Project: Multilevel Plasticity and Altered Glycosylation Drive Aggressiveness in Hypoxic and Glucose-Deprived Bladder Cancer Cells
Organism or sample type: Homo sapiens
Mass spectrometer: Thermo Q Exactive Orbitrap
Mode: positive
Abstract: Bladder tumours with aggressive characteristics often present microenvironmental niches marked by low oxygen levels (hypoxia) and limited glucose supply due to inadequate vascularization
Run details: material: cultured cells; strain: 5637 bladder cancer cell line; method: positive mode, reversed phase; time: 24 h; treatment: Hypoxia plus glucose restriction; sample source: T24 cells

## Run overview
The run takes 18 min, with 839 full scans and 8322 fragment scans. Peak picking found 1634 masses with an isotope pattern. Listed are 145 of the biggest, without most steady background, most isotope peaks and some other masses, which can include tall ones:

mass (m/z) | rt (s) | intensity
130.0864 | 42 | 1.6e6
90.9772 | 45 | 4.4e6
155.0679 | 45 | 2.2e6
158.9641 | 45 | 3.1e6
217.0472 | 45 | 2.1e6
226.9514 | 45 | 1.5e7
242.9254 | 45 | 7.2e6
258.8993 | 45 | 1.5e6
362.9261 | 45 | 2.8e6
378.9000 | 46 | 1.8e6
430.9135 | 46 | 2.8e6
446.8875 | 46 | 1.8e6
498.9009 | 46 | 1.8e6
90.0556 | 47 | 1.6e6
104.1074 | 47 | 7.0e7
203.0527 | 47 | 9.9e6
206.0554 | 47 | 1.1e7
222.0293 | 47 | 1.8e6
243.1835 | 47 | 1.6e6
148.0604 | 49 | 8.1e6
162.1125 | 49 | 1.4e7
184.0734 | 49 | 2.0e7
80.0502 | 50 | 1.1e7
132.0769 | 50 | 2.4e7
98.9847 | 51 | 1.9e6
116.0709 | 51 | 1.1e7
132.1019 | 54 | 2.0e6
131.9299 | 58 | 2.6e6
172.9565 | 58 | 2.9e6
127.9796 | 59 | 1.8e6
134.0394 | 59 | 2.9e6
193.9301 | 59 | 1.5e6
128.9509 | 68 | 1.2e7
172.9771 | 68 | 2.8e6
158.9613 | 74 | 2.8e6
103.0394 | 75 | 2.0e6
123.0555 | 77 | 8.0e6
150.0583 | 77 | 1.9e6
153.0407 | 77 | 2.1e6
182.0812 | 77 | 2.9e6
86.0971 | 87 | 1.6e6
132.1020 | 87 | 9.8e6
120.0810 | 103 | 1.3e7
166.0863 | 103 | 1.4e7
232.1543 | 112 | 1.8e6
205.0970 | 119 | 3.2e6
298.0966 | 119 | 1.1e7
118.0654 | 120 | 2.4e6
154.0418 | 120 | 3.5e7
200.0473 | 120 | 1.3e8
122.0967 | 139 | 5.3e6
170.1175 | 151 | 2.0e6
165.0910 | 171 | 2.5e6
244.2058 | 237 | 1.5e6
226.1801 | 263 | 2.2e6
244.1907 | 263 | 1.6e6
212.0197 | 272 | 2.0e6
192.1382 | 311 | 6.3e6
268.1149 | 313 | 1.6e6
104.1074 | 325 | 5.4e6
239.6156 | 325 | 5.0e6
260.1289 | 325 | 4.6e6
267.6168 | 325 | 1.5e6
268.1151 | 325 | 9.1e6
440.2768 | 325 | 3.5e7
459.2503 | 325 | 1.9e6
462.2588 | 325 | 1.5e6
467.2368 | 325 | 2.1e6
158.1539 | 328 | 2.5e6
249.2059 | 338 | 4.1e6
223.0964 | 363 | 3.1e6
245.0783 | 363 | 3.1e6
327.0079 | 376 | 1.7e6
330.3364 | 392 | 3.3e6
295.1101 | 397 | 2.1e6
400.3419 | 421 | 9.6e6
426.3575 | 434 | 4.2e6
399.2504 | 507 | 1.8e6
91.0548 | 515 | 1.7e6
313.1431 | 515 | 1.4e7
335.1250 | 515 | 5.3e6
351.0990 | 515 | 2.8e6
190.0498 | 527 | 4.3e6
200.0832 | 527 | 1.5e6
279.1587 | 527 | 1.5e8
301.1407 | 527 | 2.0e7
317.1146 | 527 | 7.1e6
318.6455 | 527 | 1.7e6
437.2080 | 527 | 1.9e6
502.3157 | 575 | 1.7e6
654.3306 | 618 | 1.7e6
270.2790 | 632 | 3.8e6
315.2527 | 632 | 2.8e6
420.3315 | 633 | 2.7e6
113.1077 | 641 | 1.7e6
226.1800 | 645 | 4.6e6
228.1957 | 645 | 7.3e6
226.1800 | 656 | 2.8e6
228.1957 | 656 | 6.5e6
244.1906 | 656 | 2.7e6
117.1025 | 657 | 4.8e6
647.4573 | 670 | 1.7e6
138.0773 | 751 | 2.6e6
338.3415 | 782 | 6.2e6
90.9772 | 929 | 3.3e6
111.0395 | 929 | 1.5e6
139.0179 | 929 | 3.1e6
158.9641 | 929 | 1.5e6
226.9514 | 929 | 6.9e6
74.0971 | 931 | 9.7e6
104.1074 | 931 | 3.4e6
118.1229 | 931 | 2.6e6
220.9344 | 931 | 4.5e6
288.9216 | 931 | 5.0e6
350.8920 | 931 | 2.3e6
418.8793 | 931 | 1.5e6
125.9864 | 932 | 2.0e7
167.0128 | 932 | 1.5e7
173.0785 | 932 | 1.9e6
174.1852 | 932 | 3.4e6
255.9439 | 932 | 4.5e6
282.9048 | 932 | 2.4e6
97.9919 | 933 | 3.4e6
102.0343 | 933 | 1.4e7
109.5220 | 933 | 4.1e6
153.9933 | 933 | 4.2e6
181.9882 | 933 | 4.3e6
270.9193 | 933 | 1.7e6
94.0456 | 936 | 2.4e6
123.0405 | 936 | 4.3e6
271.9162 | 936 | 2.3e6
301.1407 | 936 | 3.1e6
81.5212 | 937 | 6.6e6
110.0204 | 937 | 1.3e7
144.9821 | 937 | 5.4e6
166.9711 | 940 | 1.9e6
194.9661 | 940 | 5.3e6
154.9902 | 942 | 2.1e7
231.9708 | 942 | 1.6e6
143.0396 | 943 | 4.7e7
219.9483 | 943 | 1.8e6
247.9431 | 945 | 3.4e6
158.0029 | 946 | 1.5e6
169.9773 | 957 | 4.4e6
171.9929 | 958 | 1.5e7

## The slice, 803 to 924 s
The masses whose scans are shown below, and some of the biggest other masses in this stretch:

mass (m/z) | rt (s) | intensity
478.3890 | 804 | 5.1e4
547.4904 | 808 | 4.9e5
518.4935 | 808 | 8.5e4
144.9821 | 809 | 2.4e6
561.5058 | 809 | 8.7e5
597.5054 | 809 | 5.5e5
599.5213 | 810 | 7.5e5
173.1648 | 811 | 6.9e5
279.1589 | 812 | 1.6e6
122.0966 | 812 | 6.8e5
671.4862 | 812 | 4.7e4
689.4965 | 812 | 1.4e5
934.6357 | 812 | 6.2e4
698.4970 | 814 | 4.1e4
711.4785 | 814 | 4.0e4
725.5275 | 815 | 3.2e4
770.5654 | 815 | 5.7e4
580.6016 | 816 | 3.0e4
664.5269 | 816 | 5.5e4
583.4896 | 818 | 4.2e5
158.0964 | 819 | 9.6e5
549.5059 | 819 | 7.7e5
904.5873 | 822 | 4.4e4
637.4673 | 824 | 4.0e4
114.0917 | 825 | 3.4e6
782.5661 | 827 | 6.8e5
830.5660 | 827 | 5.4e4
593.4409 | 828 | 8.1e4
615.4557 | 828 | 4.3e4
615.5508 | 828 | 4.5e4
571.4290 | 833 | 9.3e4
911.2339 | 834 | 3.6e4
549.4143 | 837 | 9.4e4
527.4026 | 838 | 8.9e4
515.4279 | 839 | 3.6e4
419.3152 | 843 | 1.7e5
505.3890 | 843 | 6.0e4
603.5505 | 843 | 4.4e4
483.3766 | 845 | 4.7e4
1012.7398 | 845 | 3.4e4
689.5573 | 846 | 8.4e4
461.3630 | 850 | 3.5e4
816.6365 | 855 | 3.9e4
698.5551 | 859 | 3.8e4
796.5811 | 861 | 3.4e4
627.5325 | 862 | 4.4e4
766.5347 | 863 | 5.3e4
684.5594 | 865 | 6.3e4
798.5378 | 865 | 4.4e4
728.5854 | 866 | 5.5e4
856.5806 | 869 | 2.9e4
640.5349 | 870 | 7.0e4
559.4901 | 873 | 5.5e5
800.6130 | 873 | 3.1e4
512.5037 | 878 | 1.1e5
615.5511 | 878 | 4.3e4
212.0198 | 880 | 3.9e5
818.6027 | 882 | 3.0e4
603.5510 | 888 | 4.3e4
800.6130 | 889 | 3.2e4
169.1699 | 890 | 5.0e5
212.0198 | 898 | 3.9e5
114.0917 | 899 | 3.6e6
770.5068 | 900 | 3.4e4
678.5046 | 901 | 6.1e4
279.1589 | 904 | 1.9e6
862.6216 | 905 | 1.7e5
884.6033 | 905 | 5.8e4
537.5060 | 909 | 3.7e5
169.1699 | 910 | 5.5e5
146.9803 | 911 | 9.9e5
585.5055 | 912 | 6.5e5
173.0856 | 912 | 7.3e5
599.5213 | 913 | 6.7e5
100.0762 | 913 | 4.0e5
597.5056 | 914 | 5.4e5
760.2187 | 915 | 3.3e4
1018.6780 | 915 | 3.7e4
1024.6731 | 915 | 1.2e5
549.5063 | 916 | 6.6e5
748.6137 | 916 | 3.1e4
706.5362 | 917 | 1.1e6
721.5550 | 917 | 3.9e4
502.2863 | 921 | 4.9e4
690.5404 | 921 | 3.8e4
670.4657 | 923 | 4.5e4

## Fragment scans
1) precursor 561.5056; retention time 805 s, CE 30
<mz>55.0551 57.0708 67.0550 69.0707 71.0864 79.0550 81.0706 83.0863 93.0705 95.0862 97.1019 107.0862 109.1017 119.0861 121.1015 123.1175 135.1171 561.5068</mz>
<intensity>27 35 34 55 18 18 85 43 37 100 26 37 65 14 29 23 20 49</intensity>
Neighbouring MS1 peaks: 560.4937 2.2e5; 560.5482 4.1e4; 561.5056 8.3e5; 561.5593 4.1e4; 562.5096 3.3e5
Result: Low-mass fragments fit 135.1171 C10H15+, 123.1175 C9H15+, 121.1015 C9H13+, 119.0861 C9H11+, 109.1017 C8H13+, 107.0862 C8H11+, 97.1019 C7H13+, 95.0862 C7H11+, 93.0705 C7H9+, 83.0863 C6H11+, 81.0706 C6H9+, 79.0550 C6H7+, 71.0864 C5H11+, 69.0707 C5H9+, 67.0550 C5H7+, 57.0708 C4H9+, 55.0551 C4H7+. Ranked ion formulas (unconfirmed): C37H69OS+, score 0.34.

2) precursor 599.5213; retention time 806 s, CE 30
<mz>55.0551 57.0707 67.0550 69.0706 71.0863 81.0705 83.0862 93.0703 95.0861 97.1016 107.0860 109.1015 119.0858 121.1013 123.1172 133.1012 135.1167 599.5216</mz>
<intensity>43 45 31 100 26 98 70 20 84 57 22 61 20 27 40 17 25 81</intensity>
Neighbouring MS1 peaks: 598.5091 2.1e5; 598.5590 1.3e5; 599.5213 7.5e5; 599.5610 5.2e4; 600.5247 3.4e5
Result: Low-mass fragments fit 135.1167 C10H15+, 133.1012 C10H13+, 123.1172 C9H15+, 121.1013 C9H13+, 119.0858 C9H11+, 109.1015 C8H13+, 107.0860 C8H11+, 97.1016 C7H13+, 95.0861 C7H11+, 93.0703 C7H9+, 83.0862 C6H11+, 81.0705 C6H9+, 71.0863 C5H11+, 69.0706 C5H9+, 67.0550 C5H7+, 57.0707 C4H9+, 55.0551 C4H7+.

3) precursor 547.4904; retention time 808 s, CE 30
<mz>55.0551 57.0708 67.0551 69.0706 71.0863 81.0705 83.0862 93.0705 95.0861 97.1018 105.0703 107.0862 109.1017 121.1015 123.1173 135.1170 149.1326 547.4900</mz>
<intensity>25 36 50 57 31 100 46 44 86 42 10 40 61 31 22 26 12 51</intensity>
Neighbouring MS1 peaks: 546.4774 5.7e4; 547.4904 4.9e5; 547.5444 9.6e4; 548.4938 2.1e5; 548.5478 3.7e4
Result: The ion is best explained as C36H67OS+.
Peak formulas, by exact mass:
m/z 547.4900 precursor
m/z 149.1326 C11H17+
m/z 135.1170 C10H15+
m/z 123.1173 C9H15+
m/z 121.1015 C9H13+
m/z 109.1017 C8H13+
m/z 107.0862 C8H11+
m/z 105.0703 C8H9+
m/z 97.1018 C7H13+
m/z 95.0861 C7H11+
m/z 93.0705 C7H9+
m/z 83.0862 C6H11+
m/z 81.0705 C6H9+
m/z 71.0863 C5H11+
m/z 69.0706 C5H9+
m/z 67.0551 C5H7+
m/z 57.0708 C4H9+
m/z 55.0551 C4H7+

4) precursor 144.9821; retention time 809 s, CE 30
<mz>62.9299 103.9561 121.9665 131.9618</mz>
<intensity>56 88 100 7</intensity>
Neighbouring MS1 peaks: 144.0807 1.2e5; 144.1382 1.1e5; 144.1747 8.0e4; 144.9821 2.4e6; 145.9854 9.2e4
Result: Reads as inorganic or metal-containing ion. (p = 0.80)

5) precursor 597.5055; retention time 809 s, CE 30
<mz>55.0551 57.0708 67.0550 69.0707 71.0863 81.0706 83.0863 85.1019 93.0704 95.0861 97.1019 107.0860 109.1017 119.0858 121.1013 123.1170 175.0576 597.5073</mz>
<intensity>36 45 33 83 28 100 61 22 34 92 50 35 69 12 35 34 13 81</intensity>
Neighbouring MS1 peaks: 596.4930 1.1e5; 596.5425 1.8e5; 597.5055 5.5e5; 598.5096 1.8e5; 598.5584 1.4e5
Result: Low-mass fragments fit 123.1170 C9H15+, 121.1013 C9H13+, 119.0858 C9H11+, 109.1017 C8H13+, 107.0860 C8H11+, 97.1019 C7H13+, 95.0861 C7H11+, 93.0704 C7H9+, 85.1019 C6H13+, 83.0863 C6H11+, 81.0706 C6H9+, 71.0863 C5H11+, 69.0707 C5H9+, 67.0550 C5H7+, 57.0708 C4H9+, 55.0551 C4H7+.

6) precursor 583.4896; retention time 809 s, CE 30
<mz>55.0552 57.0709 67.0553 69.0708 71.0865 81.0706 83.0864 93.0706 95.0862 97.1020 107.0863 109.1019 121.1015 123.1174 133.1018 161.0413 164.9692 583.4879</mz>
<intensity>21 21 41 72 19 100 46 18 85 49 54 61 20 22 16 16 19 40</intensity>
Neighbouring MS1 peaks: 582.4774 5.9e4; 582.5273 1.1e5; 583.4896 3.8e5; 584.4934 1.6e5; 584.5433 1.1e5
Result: Low-mass fragments fit 133.1018 C10H13+, 123.1174 C9H15+, 121.1015 C9H13+, 109.1019 C8H13+, 107.0863 C8H11+, 97.1020 C7H13+, 95.0862 C7H11+, 93.0706 C7H9+, 83.0864 C6H11+, 81.0706 C6H9+, 71.0865 C5H11+, 69.0708 C5H9+, 67.0553 C5H7+, 55.0552 C4H7+.

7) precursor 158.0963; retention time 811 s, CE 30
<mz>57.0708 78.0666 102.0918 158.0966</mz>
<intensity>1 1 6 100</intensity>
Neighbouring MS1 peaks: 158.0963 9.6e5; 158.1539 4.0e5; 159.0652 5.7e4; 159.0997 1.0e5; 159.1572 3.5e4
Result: Best ion formula, uncertain: C11H12N+. This scan alone may not settle the call.

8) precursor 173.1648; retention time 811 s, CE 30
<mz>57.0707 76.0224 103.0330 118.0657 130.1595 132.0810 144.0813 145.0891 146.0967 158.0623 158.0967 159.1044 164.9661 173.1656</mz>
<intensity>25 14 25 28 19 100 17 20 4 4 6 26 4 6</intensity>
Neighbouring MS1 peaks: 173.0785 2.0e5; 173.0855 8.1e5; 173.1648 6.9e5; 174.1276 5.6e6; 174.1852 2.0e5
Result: Best ion formula, uncertain: C9H21N2O+. This spectrum alone may not be enough to confirm it. Much of the strong signal is not assigned to this ion. The spectrum may be mixed.

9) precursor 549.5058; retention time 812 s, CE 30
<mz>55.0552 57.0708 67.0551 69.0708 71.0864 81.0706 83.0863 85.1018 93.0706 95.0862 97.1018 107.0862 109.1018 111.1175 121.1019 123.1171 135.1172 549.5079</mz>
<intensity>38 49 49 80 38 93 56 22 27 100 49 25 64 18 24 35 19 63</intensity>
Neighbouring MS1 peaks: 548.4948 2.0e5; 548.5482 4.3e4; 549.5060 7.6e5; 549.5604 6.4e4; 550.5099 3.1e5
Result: Low-mass fragments fit 135.1172 C10H15+, 123.1171 C9H15+, 121.1019 C9H13+, 111.1175 C8H15+, 109.1018 C8H13+, 107.0862 C8H11+, 97.1018 C7H13+, 95.0862 C7H11+, 93.0706 C7H9+, 85.1018 C6H13+, 83.0863 C6H11+, 81.0706 C6H9+, 71.0864 C5H11+, 69.0708 C5H9+, 67.0551 C5H7+, 57.0708 C4H9+, 55.0552 C4H7+. Ranked ion formulas (unconfirmed): C36H69OS+, score 0.42.

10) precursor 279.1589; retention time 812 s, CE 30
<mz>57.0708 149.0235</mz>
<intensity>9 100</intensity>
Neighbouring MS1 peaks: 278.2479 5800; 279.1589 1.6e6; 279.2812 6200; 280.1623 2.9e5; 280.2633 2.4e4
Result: Tentatively Dibutyl phthalate, CCCCOC(=O)c1ccccc1C(=O)OCCCC or a related isomer (C16H22O4, [M+H]+). (p = 0.68). Likely class: Benzene and substituted derivatives.
Peak formulas, by exact mass:
m/z 149.0235 C8H5O3+
m/z 57.0708 C4H9+

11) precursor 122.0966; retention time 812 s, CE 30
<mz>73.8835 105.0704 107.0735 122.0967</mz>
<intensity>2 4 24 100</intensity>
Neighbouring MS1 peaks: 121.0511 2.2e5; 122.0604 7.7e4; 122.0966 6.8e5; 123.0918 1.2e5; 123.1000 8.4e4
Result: C8H12N+; most likely C8H11N as [M+H]+. No structure assigned. (p = 0.77).
Peak formulas, by exact mass:
m/z 122.0967 precursor
m/z 107.0735 C7H9N+•
m/z 105.0704 C8H9+

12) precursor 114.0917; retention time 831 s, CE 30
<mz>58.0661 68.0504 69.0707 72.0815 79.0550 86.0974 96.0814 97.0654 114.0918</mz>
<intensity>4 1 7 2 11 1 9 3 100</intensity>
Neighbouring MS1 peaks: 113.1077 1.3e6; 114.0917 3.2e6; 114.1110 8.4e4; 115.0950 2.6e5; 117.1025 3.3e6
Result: Neutral formula C6H11NO ([M+H]+); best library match Caprolactam, SMILES O=C1CCCCCN1. Could also be Cyclohexanone oxime (ON=C1CCCCC1). Belongs to Organoheterocyclic compounds > Lactams.
Peak formulas, by exact mass:
m/z 114.0918 precursor
m/z 97.0654 C6H9O+
m/z 96.0814 C6H10N+
m/z 86.0974 C5H12N+
m/z 79.0550 C6H7+
m/z 72.0815 C4H10N+
m/z 69.0707 C5H9+
m/z 68.0504 C4H6N+

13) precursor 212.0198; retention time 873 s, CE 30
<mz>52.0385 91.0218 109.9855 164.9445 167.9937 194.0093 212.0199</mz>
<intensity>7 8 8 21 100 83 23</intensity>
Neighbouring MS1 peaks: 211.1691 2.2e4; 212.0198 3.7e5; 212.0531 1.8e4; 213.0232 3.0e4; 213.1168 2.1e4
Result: C9H10NOS2+; most likely C9H9NOS2 as [M+H]+. No structure assigned. (p = 0.94). Likely class: Benzothiazoles.
Peak formulas, by exact mass:
m/z 212.0199 precursor
m/z 194.0093 C9H8NS2+
m/z 167.9937 C7H6NS2+
m/z 91.0218 C3H7OS+
Ranked candidates for C9H9NOS2 [M+H]+:
2-(1,3-benzothiazol-2-ylsulfanyl)ethanol, OCCSc1nc2ccccc2s1, p=0.24
1-(1,3-benzothiazol-2-ylsulfanyl)ethanol, CC(O)Sc1nc2ccccc2s1, p=0.15
3-(1-hydroxyethyl)-1,3-benzothiazole-2-thione, CC(O)n1c(=S)sc2ccccc21, p=0.05
something else, p=0.56

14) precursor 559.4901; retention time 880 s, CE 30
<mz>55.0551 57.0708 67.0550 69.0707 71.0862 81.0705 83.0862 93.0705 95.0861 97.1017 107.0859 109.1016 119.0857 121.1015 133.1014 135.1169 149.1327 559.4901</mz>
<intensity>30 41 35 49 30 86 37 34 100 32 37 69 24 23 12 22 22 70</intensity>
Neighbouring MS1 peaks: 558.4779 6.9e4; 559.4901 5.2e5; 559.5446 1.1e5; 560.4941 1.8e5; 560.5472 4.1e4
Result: Ion C37H67OS+; neutral C37H66OS, RDBE 5; structure open.
Peak formulas, by exact mass:
m/z 559.4901 precursor
m/z 149.1327 C11H17+
m/z 135.1169 C10H15+
m/z 133.1014 C10H13+
m/z 121.1015 C9H13+
m/z 119.0857 C9H11+
m/z 109.1016 C8H13+
m/z 107.0859 C8H11+
m/z 97.1017 C7H13+
m/z 95.0861 C7H11+
m/z 93.0705 C7H9+
m/z 83.0862 C6H11+
m/z 81.0705 C6H9+
m/z 71.0862 C5H11+
m/z 69.0707 C5H9+
m/z 67.0550 C5H7+
m/z 57.0708 C4H9+
m/z 55.0551 C4H7+

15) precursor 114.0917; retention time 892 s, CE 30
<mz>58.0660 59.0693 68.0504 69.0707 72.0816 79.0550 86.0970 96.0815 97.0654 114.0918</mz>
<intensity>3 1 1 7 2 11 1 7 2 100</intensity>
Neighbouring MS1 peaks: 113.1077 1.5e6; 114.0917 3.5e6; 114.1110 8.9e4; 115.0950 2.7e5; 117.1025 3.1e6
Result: Level 2: Caprolactam | C6H11NO | [M+H]+ | O=C1CCCCCN1 Could also be Cyclohexanone oxime (ON=C1CCCCC1).
Peak formulas, by exact mass:
m/z 114.0918 precursor
m/z 97.0654 C6H9O+
m/z 96.0815 C6H10N+
m/z 86.0970 C5H12N+
m/z 79.0550 C6H7+
m/z 72.0816 C4H10N+
m/z 69.0707 C5H9+
m/z 68.0504 C4H6N+

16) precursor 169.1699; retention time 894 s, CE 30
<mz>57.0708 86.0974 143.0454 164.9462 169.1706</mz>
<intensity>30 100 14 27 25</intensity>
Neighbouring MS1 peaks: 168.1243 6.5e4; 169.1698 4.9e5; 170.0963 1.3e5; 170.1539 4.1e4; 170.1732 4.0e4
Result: Composition C10H21N2+; not identified further. (p = 0.99). Likely class: Organonitrogen compounds.
Peak formulas, by exact mass:
m/z 169.1706 precursor
m/z 86.0974 C5H12N+
m/z 57.0708 C4H9+

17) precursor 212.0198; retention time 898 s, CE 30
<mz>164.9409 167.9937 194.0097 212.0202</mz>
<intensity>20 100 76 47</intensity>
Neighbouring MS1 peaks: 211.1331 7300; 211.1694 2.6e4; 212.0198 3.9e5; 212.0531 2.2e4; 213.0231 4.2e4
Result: C9H10NOS2+; most likely C9H9NOS2 as [M+H]+. No structure assigned. (p = 0.95). Likely class: Benzothiazoles.
Peak formulas, by exact mass:
m/z 212.0202 precursor
m/z 194.0097 C9H8NS2+
m/z 167.9937 C7H6NS2+
Ranked candidates for C9H9NOS2 [M+H]+:
2-(1,3-benzothiazol-2-ylsulfanyl)ethanol, OCCSc1nc2ccccc2s1, p=0.28
1-(1,3-benzothiazol-2-ylsulfanyl)ethanol, CC(O)Sc1nc2ccccc2s1, p=0.07
3-(1-hydroxyethyl)-1,3-benzothiazole-2-thione, CC(O)n1c(=S)sc2ccccc21, p=0.04
something else, p=0.61

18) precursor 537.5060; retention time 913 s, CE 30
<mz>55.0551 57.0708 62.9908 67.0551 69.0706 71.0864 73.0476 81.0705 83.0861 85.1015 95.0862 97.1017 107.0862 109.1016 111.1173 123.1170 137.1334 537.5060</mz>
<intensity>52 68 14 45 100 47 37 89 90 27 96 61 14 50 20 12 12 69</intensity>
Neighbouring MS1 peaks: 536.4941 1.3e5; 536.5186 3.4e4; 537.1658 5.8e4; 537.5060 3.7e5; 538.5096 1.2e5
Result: Low-mass fragments fit 137.1334 C10H17+, 123.1170 C9H15+, 111.1173 C8H15+, 109.1016 C8H13+, 107.0862 C8H11+, 97.1017 C7H13+, 95.0862 C7H11+, 85.1015 C6H13+, 83.0861 C6H11+, 81.0705 C6H9+, 71.0864 C5H11+, 69.0706 C5H9+, 67.0551 C5H7+, 57.0708 C4H9+, 55.0551 C4H7+. Ranked ion formulas (unconfirmed): C35H69OS+, score 0.39.

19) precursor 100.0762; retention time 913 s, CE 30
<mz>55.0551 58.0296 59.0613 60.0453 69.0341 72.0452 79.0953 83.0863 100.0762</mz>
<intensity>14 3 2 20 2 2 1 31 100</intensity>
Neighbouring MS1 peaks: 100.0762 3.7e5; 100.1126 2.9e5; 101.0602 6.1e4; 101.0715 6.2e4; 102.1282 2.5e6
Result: Best ion formula, uncertain: C5H10NO+. (p = 0.88).
Peak formulas, by exact mass:
m/z 100.0762 precursor
m/z 72.0452 C3H6NO+
m/z 69.0341 C4H5O+
m/z 60.0453 C2H6NO+
m/z 58.0296 C2H4NO+
m/z 55.0551 C4H7+
Ranked candidates for C5H9NO [M+H]+:
alpha-Valerolactam, CCCC1NC1=O, p=0.10
something else, p=0.90

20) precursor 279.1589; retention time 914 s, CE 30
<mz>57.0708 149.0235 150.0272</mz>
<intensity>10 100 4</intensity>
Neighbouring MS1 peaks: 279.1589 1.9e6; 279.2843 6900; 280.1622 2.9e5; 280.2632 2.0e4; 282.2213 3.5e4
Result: Tentatively Dibutyl phthalate, CCCCOC(=O)c1ccccc1C(=O)OCCCC or a related isomer (C16H22O4, [M+H]+). (p = 0.68). Likely class: Benzene and substituted derivatives.
Peak formulas, by exact mass:
m/z 149.0235 C8H5O3+
m/z 57.0708 C4H9+

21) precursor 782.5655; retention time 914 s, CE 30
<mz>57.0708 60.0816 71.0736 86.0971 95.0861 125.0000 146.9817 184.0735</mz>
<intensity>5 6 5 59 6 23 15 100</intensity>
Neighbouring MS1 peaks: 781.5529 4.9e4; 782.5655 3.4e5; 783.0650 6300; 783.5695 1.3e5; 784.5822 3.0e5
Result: Composition C42H82NNaO8P+; not identified further. (p = 0.95). Likely class: Glycerophospholipids.
Peak formulas, by exact mass:
m/z 146.9817 C2H5NaO4P+
m/z 95.0861 C7H11+
m/z 86.0971 C5H12N+
m/z 60.0816 C3H10N+
m/z 57.0708 C4H9+

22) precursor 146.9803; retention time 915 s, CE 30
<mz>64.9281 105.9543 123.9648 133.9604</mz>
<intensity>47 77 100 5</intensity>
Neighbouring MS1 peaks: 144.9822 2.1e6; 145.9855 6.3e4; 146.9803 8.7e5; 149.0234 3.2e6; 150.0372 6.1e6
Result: Reads as inorganic or metal-containing ion. (p = 0.80)

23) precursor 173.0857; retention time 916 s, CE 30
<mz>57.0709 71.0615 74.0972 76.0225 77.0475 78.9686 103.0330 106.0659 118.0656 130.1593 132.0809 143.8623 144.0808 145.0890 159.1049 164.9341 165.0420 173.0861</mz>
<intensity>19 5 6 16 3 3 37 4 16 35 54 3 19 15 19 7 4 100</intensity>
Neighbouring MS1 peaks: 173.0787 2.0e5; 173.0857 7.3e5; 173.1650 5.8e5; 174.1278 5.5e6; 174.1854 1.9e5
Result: C6H13N4S+; most likely C6H12N4S as [M+H]+. No structure assigned. The spectrum may be mixed.

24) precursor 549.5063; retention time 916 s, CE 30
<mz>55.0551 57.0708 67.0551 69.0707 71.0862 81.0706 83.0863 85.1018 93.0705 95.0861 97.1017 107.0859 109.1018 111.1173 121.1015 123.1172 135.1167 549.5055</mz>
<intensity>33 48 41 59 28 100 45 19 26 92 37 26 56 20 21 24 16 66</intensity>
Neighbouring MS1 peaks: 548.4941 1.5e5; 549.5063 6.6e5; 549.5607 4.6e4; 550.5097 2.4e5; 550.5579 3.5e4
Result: Ranked ion formulas (unconfirmed): C36H69OS+, score 0.53. Assuming C36H69OS+: fragments: 135.1167 C10H15+, 123.1172 C9H15+, 121.1015 C9H13+, 111.1173 C8H15+, 109.1018 C8H13+, 107.0859 C8H11+, 97.1017 C7H13+, 95.0861 C7H11+, 93.0705 C7H9+, 85.1018 C6H13+, 83.0863 C6H11+, 81.0706 C6H9+, 71.0862 C5H11+, 69.0707 C5H9+, 67.0551 C5H7+, 57.0708 C4H9+, 55.0551 C4H7+.

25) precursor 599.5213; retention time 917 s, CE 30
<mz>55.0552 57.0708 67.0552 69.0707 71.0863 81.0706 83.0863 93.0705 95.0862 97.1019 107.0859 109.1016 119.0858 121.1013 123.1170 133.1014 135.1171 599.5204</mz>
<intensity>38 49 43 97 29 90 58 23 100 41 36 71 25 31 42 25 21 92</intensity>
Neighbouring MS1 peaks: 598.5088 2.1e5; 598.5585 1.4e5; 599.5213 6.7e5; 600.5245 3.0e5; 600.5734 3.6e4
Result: Low-mass fragments fit 135.1171 C10H15+, 133.1014 C10H13+, 123.1170 C9H15+, 121.1013 C9H13+, 119.0858 C9H11+, 109.1016 C8H13+, 107.0859 C8H11+, 97.1019 C7H13+, 95.0862 C7H11+, 93.0705 C7H9+, 83.0863 C6H11+, 81.0706 C6H9+, 71.0863 C5H11+, 69.0707 C5H9+, 67.0552 C5H7+, 57.0708 C4H9+, 55.0552 C4H7+.

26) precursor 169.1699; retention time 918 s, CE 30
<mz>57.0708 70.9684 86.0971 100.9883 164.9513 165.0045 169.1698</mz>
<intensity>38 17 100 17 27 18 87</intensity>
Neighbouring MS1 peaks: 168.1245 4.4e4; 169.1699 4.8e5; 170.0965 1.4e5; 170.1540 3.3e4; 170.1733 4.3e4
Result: C10H21N2+; most likely C10H20N2 as [M+H]+. No structure assigned. This scan alone may not settle the call. (p = 0.73).
Peak formulas, by exact mass:
m/z 169.1698 precursor
m/z 86.0971 C5H12N+
m/z 57.0708 C4H9+
Ranked candidates for C10H20N2 [M+H]+:
4-Piperidinopiperidine, C1CCN(C2CCNCC2)CC1, p=0.31
3-amino-4,4-dimethyl-2-propan-2-ylpentanenitrile, CC(C)C(C#N)C(N)C(C)(C)C, p=0.05
2-(butan-2-ylamino)-4-methylpentanenitrile, CCC(C)NC(C#N)CC(C)C, p=0.03
something else, p=0.61

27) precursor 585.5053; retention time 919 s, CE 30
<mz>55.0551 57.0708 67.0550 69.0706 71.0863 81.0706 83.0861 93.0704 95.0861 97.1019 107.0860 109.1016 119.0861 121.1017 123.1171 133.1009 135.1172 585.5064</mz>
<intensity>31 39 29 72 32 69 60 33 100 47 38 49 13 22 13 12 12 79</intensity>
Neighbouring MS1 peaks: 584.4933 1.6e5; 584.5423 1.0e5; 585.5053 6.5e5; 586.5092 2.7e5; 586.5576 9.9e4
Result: Low-mass fragments fit 135.1172 C10H15+, 123.1171 C9H15+, 121.1017 C9H13+, 119.0861 C9H11+, 109.1016 C8H13+, 107.0860 C8H11+, 97.1019 C7H13+, 95.0861 C7H11+, 93.0704 C7H9+, 83.0861 C6H11+, 81.0706 C6H9+, 71.0863 C5H11+, 69.0706 C5H9+, 67.0550 C5H7+, 57.0708 C4H9+, 55.0551 C4H7+.

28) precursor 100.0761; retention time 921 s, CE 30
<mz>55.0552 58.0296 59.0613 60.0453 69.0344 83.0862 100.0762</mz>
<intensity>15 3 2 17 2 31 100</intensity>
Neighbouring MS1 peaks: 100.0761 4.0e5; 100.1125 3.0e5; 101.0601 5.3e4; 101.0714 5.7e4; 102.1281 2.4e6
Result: Best ion formula, uncertain: C5H10NO+. (p = 0.88).
Peak formulas, by exact mass:
m/z 100.0762 precursor
m/z 69.0344 C4H5O+
m/z 60.0453 C2H6NO+
m/z 58.0296 C2H4NO+
m/z 55.0552 C4H7+

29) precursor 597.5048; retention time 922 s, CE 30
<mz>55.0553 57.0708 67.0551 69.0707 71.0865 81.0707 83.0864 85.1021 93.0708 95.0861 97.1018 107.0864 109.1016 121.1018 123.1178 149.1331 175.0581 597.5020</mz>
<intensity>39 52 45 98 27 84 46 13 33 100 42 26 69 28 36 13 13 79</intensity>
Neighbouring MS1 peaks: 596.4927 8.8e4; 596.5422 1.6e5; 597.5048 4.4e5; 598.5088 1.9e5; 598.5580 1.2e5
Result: Low-mass fragments fit 149.1331 C11H17+, 123.1178 C9H15+, 121.1018 C9H13+, 109.1016 C8H13+, 107.0864 C8H11+, 97.1018 C7H13+, 95.0861 C7H11+, 93.0708 C7H9+, 85.1021 C6H13+, 83.0864 C6H11+, 81.0707 C6H9+, 71.0865 C5H11+, 69.0707 C5H9+, 67.0551 C5H7+, 57.0708 C4H9+.

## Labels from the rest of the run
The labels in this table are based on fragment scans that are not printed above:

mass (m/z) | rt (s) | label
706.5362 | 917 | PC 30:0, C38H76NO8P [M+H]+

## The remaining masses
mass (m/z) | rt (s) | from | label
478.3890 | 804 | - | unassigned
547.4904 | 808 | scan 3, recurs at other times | C36H67OS+ (perhaps background, or a peak's tail)
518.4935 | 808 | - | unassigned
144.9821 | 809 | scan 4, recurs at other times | probably an inorganic or metal-containing ion (perhaps background, or a peak's tail)
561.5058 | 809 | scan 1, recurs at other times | unassigned (perhaps background, or a peak's tail)
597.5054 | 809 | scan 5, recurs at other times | unassigned (perhaps background, or a peak's tail)
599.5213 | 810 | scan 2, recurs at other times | unassigned (perhaps background, or a peak's tail)
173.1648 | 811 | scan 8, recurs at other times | tentatively C9H21N2O+ (the spectrum may be mixed) (perhaps background, or a peak's tail)
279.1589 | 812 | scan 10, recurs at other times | tentatively Dibutyl phthalate or an isomer, C16H22O4 [M+H]+, usually a lab contaminant (perhaps background, or a peak's tail)
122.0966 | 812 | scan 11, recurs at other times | probably C8H11N [M+H]+ (perhaps background, or a peak's tail)
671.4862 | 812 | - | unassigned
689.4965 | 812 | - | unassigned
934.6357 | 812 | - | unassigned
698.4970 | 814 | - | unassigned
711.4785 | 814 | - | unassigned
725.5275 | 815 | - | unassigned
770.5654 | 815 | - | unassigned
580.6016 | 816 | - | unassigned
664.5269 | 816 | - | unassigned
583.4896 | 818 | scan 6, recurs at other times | unassigned (perhaps background, or a peak's tail)
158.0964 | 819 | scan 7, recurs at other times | tentatively C11H12N+ (perhaps background, or a peak's tail)
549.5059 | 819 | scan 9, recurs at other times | unassigned (perhaps background, or a peak's tail)
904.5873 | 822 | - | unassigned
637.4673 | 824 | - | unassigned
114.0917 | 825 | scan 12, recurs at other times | putatively Caprolactam or an isomer, C6H11NO [M+H]+, usually a lab contaminant (perhaps background, or a peak's tail)
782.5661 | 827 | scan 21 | C42H82NNaO8P+
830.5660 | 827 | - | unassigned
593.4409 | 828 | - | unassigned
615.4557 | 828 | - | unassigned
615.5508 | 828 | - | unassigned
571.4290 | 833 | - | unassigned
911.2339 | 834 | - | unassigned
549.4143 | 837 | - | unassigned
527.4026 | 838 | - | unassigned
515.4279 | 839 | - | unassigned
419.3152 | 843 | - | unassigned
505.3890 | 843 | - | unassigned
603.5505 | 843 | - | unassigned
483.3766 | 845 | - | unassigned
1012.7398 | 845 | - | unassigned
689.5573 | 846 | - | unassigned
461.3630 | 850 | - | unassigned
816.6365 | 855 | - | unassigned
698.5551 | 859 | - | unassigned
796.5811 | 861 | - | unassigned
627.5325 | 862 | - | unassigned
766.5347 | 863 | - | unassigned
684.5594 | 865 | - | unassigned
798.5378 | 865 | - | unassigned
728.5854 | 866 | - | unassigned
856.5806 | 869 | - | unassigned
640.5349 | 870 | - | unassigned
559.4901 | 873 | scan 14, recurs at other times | C37H67OS+ (perhaps background, or a peak's tail)
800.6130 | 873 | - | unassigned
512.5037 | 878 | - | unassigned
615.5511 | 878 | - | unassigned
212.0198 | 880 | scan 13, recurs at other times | probably C9H9NOS2 [M+H]+ (perhaps background, or a peak's tail)
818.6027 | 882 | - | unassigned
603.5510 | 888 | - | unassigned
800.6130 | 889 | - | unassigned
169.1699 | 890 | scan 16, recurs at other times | C10H21N2+ (perhaps background, or a peak's tail)
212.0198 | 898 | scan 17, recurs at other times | probably C9H9NOS2 [M+H]+ (perhaps background, or a peak's tail)
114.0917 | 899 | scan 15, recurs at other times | putatively Caprolactam or an isomer, C6H11NO [M+H]+, usually a lab contaminant (perhaps background, or a peak's tail)
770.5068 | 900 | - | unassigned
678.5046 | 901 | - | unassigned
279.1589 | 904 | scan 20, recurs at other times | tentatively Dibutyl phthalate or an isomer, C16H22O4 [M+H]+, usually a lab contaminant (perhaps background, or a peak's tail)
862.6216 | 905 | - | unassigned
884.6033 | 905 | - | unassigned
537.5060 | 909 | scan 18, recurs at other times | unassigned (perhaps background, or a peak's tail)
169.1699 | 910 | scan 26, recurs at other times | probably C10H20N2 [M+H]+ (perhaps background, or a peak's tail)
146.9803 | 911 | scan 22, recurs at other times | probably an inorganic or metal-containing ion (perhaps background, or a peak's tail)
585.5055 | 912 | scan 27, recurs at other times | unassigned (perhaps background, or a peak's tail)
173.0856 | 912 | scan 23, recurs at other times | probably C6H12N4S [M+H]+ (the spectrum may be mixed) (perhaps background, or a peak's tail)
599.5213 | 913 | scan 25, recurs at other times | unassigned (perhaps background, or a peak's tail)
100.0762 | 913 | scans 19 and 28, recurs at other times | tentatively C5H10NO+ (perhaps background, or a peak's tail)
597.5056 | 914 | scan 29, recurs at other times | unassigned (perhaps background, or a peak's tail)
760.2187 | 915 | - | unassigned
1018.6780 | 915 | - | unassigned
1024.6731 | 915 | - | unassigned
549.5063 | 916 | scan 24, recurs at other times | unassigned (perhaps background, or a peak's tail)
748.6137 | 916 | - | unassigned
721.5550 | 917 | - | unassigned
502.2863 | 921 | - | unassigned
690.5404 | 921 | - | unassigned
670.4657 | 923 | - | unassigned